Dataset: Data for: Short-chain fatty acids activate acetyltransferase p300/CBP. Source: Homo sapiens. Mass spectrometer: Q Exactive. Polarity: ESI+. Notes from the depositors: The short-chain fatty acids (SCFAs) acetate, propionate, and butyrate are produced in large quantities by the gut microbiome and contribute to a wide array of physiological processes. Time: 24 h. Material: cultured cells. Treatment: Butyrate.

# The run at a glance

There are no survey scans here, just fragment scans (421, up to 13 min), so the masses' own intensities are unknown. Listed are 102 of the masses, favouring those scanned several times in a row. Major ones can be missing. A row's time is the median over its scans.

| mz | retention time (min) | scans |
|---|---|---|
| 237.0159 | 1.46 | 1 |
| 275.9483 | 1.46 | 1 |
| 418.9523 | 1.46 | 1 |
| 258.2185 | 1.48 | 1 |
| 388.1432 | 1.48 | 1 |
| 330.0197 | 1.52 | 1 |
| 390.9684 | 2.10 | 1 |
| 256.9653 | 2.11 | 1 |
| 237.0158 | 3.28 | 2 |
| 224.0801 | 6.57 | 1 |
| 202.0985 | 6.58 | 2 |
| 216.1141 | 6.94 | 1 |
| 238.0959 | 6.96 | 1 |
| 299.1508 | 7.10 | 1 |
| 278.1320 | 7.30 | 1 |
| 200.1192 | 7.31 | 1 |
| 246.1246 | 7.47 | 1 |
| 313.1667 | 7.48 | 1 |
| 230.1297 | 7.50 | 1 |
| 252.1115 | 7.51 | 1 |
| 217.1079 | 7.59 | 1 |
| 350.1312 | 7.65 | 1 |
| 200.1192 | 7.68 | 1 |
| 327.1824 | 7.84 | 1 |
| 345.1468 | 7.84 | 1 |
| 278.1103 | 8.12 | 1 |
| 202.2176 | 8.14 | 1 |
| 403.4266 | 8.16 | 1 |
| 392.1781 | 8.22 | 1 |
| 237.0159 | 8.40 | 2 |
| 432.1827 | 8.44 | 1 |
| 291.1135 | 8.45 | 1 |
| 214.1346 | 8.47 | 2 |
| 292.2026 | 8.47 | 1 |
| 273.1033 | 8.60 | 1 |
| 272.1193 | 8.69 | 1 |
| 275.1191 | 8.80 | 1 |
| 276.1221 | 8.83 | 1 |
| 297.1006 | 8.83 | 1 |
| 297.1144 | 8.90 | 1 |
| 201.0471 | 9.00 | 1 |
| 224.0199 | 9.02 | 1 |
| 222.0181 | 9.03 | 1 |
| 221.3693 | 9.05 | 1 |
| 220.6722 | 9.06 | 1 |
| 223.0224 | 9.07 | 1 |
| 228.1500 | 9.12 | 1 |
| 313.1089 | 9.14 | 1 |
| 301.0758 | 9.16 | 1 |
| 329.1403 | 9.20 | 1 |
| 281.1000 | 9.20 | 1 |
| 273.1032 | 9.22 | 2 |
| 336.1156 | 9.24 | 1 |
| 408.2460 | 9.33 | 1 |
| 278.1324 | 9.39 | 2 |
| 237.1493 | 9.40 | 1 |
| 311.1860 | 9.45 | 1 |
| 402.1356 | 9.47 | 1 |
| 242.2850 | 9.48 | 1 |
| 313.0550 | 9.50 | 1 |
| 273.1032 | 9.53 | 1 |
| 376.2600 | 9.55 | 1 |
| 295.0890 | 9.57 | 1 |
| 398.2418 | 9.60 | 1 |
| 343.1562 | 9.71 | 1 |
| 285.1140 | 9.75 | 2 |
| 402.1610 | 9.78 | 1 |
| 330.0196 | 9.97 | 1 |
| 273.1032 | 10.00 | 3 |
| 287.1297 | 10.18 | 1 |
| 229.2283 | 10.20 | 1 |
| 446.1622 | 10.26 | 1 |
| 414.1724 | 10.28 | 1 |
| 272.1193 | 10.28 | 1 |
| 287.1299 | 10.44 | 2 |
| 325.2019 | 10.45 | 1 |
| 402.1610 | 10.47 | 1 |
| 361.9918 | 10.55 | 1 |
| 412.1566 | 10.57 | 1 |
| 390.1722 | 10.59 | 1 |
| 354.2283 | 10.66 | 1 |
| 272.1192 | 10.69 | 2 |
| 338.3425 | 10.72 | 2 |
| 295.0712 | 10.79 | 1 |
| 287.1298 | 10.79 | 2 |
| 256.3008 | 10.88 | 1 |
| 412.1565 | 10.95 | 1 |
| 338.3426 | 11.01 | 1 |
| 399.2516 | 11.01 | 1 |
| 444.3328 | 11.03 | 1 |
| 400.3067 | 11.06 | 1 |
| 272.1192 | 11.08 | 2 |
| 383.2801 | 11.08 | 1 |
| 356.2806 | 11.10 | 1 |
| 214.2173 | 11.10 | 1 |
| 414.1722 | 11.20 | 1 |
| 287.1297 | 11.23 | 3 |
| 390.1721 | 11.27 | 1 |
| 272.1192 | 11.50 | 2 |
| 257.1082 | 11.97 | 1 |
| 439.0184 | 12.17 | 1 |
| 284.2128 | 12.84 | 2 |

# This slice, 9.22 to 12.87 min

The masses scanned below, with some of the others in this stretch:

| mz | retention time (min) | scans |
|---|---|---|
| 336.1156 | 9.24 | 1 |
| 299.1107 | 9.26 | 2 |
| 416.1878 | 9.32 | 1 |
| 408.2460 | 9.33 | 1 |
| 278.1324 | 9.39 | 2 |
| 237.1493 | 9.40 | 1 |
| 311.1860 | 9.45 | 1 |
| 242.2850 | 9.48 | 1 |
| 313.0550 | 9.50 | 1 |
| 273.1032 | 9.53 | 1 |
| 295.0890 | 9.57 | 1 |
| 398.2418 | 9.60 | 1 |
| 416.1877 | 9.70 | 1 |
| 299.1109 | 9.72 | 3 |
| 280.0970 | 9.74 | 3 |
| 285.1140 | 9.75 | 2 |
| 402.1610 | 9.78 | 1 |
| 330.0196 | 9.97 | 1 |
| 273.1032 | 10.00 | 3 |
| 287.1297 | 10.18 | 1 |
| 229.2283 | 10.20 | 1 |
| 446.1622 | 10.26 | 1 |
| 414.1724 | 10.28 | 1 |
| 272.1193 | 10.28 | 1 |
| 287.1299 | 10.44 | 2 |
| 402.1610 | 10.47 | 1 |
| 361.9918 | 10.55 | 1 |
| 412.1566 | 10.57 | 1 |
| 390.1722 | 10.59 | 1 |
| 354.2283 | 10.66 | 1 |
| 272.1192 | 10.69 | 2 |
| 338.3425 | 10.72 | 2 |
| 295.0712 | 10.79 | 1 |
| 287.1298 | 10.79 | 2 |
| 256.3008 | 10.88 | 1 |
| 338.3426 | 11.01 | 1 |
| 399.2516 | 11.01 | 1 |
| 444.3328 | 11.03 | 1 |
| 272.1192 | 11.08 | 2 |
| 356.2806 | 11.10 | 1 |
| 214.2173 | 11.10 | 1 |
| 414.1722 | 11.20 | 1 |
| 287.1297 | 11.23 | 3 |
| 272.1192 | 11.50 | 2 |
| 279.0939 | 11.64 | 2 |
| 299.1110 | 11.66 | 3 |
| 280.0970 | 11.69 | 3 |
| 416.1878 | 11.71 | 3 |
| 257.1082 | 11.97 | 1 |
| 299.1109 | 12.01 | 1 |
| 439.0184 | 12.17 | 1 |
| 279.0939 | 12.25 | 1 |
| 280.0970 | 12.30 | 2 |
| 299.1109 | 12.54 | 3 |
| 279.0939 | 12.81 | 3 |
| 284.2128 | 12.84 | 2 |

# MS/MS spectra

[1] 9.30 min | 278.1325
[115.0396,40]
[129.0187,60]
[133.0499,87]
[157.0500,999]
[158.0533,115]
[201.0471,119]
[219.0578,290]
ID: [M+H]+ of C12H20O7, probably Triethyl citrate, CCOC(=O)CC(O)(CC(=O)OCC)C(=O)OCC. Confidence 0.86. Class: Carboxylic acids and derivatives. The selected precursor is its M+1 isotope peak.

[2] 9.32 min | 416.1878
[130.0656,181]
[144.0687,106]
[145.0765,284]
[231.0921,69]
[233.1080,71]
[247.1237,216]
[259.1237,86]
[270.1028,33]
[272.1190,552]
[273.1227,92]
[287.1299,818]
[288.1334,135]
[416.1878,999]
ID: Low-mass fragments fit 145.0765 C9H9N2+, 130.0656 C9H8N+.

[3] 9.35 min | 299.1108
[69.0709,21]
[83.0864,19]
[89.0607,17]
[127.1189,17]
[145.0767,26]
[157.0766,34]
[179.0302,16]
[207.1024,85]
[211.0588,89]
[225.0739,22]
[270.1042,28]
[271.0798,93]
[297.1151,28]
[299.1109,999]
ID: [M+Na]+ of C12H20O7, probably Triethyl citrate, CCOC(=O)CC(O)(CC(=O)OCC)C(=O)OCC. Confidence 0.84. Class: Carboxylic acids and derivatives.
Peaks:
69.0709 = C5H9+
83.0864 = C6H11+
89.0607 = C4H9O2+ (piece *CC(=O)OCC)
207.1024 = C12H15O3+
211.0588 = C8H12NaO5+
225.0739 = C9H14NaO5+
271.0798 = C10H16NaO7+
299.1109 = C12H20NaO7+ precursor
Candidates for C12H20O7 [M+Na]+, with the chance of each:
Triethyl citrate, CCOC(=O)CC(O)(CC(=O)OCC)C(=O)OCC 0.84
other 0.16

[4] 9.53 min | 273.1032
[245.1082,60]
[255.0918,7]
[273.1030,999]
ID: Likely formula C18H12N2O ([M+H]+, ion C18H13N2O+). Confidence 0.88.
Peaks:
245.1082 = C17H13N2+
255.0918 = C18H11N2+
273.1030 = C18H13N2O+ precursor

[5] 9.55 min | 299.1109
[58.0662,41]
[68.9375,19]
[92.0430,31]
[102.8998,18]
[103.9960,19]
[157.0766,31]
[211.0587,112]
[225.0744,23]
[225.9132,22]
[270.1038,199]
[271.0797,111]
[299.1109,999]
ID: The ion is C12H20NaO7+. This scan alone may not settle the call.

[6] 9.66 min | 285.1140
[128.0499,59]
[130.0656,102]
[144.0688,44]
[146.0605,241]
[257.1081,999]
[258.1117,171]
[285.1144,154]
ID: Tentative composition C18H13N4+.

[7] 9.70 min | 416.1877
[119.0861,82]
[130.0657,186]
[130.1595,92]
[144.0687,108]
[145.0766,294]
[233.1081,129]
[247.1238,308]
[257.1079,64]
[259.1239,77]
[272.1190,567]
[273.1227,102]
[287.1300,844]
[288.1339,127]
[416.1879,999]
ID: Low-mass fragments fit 145.0766 C9H9N2+, 130.1595 C8H20N+, 130.0657 C9H8N+, 119.0861 C9H11+.

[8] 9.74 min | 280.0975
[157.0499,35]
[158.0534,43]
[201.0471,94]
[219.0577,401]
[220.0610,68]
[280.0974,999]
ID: Tentative composition C18H16OP+. The selected precursor is its M+1 isotope peak.

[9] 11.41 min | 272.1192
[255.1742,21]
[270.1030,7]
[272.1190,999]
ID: The ion is C18H14N3+. This scan alone may not settle the call.

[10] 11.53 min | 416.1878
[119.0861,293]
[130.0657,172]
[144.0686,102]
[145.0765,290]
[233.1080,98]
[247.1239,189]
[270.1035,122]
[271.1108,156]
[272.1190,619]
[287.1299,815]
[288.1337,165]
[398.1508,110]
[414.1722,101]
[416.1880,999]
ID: Low-mass fragments fit 145.0765 C9H9N2+, 130.0657 C9H8N+, 119.0861 C9H11+. Candidate ion formulas, none certain: C27H22N5+ 0.09.

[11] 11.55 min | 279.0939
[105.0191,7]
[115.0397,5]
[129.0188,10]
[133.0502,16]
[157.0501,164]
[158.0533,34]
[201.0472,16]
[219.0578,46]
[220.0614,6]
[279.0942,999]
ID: Tentative composition C18H16OP+.

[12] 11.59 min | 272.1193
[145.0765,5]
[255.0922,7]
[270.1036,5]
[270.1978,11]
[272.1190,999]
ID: Tentative composition C18H14N3+.

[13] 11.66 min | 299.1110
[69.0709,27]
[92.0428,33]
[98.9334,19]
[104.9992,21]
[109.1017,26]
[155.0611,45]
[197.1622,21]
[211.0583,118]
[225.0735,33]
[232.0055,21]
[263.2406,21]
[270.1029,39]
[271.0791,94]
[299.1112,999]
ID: [M+Na]+ of C12H20O7, probably Triethyl citrate, CCOC(=O)CC(O)(CC(=O)OCC)C(=O)OCC. Confidence 0.83.
Peaks:
69.0709 = C5H9+
109.1017 = C8H13+
211.0583 = C8H12NaO5+
225.0735 = C9H14NaO5+
271.0791 = C10H16NaO7+
299.1112 = C12H20NaO7+ precursor
Candidates for C12H20O7 [M+Na]+, with the chance of each:
Triethyl citrate, CCOC(=O)CC(O)(CC(=O)OCC)C(=O)OCC 0.83
other 0.17

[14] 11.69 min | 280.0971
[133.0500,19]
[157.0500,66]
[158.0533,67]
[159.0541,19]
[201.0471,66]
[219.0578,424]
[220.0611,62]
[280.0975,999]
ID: Tentative composition C18H16OP+. The selected precursor is its M+1 isotope peak.

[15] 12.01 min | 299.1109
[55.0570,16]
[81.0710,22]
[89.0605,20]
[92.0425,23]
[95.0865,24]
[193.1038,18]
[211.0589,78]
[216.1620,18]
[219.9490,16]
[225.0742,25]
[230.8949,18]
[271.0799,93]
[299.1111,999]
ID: [M+Na]+ of C12H20O7; probably Triethyl citrate, CCOC(=O)CC(O)(CC(=O)OCC)C(=O)OCC or a near isomer. Confidence 0.86.
Peaks:
81.0710 = C6H9+
89.0605 = C4H9O2+
95.0865 = C7H11+
211.0589 = C8H12NaO5+
225.0742 = C9H14NaO5+
271.0799 = C10H16NaO7+
299.1111 = C12H20NaO7+ precursor
Candidates for C12H20O7 [M+Na]+, with the chance of each:
Triethyl citrate, CCOC(=O)CC(O)(CC(=O)OCC)C(=O)OCC 0.44
other 0.56

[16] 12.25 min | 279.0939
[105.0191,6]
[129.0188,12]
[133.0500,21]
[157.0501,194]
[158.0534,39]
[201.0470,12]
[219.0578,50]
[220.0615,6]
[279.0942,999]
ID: Tentative composition C18H16OP+.

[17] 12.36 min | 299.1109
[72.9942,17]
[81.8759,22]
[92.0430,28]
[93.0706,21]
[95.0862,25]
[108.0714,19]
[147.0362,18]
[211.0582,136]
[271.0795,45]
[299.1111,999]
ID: [M+Na]+ of C12H20O7; best candidate, uncertain: Triethyl citrate, CCOC(=O)CC(O)(CC(=O)OCC)C(=O)OCC. Confidence 0.69.
Peaks:
93.0706 = C7H9+
95.0862 = C7H11+
211.0582 = C8H12NaO5+
271.0795 = C10H16NaO7+
299.1111 = C12H20NaO7+ precursor
Candidates for C12H20O7 [M+Na]+, with the chance of each:
Triethyl citrate, CCOC(=O)CC(O)(CC(=O)OCC)C(=O)OCC 0.69
other 0.31

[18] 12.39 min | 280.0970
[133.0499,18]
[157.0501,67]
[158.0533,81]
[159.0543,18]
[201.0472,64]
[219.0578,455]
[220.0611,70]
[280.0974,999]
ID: Tentative composition C18H16OP+. The selected precursor is its M+1 isotope peak.

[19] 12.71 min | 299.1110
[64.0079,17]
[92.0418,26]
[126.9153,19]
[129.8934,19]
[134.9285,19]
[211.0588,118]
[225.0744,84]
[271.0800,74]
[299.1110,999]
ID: [M+Na]+ of C12H20O7, probably Triethyl citrate, CCOC(=O)CC(O)(CC(=O)OCC)C(=O)OCC. Confidence 0.90. Class: Carboxylic acids and derivatives.
Peaks:
211.0588 = C8H12NaO5+
225.0744 = C9H14NaO5+
271.0800 = C10H16NaO7+
299.1110 = C12H20NaO7+ precursor
Candidates for C12H20O7 [M+Na]+, with the chance of each:
Triethyl citrate, CCOC(=O)CC(O)(CC(=O)OCC)C(=O)OCC 0.90
other 0.10

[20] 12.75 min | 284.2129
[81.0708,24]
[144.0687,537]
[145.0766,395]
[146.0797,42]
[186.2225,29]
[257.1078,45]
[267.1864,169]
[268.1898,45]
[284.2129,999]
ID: Mass differences fit NH3 to 267.1864. Candidate ion formulas, none certain: C18H26N3+ 0.92. Top candidate: [M+H]+ of C18H25N3. Under C18H26N3+: assigned ions: 267.1864 C18H23N2+, 145.0766 C9H9N2+, 81.0708 C6H9+.

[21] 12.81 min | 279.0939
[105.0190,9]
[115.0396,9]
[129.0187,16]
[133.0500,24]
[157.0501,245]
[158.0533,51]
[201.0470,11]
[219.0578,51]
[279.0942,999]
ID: Tentative composition C18H16OP+.

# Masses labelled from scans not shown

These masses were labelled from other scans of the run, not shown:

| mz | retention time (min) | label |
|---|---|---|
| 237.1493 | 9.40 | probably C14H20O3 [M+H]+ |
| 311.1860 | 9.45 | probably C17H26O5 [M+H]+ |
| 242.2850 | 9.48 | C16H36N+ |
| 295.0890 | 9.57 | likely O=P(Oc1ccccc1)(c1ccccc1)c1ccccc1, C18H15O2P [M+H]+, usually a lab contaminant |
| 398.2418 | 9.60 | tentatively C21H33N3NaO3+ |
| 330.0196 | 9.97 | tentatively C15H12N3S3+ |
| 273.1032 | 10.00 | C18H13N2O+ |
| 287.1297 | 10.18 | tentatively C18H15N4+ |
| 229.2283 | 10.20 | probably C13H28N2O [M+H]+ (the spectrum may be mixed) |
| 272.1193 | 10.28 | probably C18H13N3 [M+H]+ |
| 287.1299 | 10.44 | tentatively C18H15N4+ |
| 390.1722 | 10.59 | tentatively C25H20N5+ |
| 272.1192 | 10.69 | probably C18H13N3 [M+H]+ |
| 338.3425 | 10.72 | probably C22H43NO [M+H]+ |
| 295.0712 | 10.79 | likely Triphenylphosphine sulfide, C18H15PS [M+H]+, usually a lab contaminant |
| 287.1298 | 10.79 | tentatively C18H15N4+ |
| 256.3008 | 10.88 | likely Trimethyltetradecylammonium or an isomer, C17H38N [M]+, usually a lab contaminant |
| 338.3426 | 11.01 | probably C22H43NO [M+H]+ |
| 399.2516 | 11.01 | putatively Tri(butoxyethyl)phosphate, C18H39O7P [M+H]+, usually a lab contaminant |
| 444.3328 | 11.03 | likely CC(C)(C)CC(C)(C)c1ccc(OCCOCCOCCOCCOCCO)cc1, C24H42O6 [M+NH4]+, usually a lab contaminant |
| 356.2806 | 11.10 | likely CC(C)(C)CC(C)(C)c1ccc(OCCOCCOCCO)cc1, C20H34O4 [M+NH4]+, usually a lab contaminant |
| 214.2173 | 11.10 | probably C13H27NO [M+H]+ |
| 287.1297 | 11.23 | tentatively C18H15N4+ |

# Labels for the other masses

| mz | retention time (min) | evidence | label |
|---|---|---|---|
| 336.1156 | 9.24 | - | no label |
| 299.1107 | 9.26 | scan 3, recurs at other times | likely Triethyl citrate, C12H20O7 [M+Na]+, usually a lab contaminant (perhaps background, or a peak's tail) |
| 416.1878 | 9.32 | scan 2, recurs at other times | no label (perhaps background, or a peak's tail) |
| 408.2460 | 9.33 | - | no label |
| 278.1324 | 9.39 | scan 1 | perhaps an isotope peak of C12H21O7+ |
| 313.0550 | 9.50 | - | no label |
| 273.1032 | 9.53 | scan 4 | probably C18H12N2O [M+H]+ |
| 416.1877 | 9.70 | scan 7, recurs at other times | no label (perhaps background, or a peak's tail) |
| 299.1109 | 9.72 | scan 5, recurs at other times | probably C12H20NaO7+ (perhaps background, or a peak's tail) |
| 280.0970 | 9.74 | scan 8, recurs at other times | perhaps an isotope peak of C18H16OP+ (perhaps background, or a peak's tail) |
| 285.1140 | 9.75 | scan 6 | tentatively C18H13N4+ |
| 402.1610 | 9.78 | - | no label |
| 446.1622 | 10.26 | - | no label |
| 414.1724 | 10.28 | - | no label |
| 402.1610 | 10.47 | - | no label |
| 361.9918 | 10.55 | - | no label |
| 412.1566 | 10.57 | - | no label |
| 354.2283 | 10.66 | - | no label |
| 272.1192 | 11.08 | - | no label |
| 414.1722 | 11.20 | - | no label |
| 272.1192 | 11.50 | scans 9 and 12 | probably C18H14N3+ |
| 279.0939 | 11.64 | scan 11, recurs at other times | tentatively C18H16OP+ (perhaps background, or a peak's tail) |
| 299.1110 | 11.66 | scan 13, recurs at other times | likely Triethyl citrate, C12H20O7 [M+Na]+, usually a lab contaminant (perhaps background, or a peak's tail) |
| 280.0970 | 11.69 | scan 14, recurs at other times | perhaps an isotope peak of C18H16OP+ (perhaps background, or a peak's tail) |
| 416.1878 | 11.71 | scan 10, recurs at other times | no label (perhaps background, or a peak's tail) |
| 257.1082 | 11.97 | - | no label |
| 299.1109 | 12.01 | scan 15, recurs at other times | likely Triethyl citrate or an isomer, C12H20O7 [M+Na]+, usually a lab contaminant (perhaps background, or a peak's tail) |
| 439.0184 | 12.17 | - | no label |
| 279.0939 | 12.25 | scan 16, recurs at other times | tentatively C18H16OP+ (perhaps background, or a peak's tail) |
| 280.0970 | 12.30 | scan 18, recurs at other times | perhaps an isotope peak of C18H16OP+ (perhaps background, or a peak's tail) |
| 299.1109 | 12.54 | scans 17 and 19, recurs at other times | likely Triethyl citrate, C12H20O7 [M+Na]+, usually a lab contaminant (perhaps background, or a peak's tail) |
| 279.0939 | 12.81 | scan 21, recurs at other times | tentatively C18H16OP+ (perhaps background, or a peak's tail) |
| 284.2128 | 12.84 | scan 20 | no label |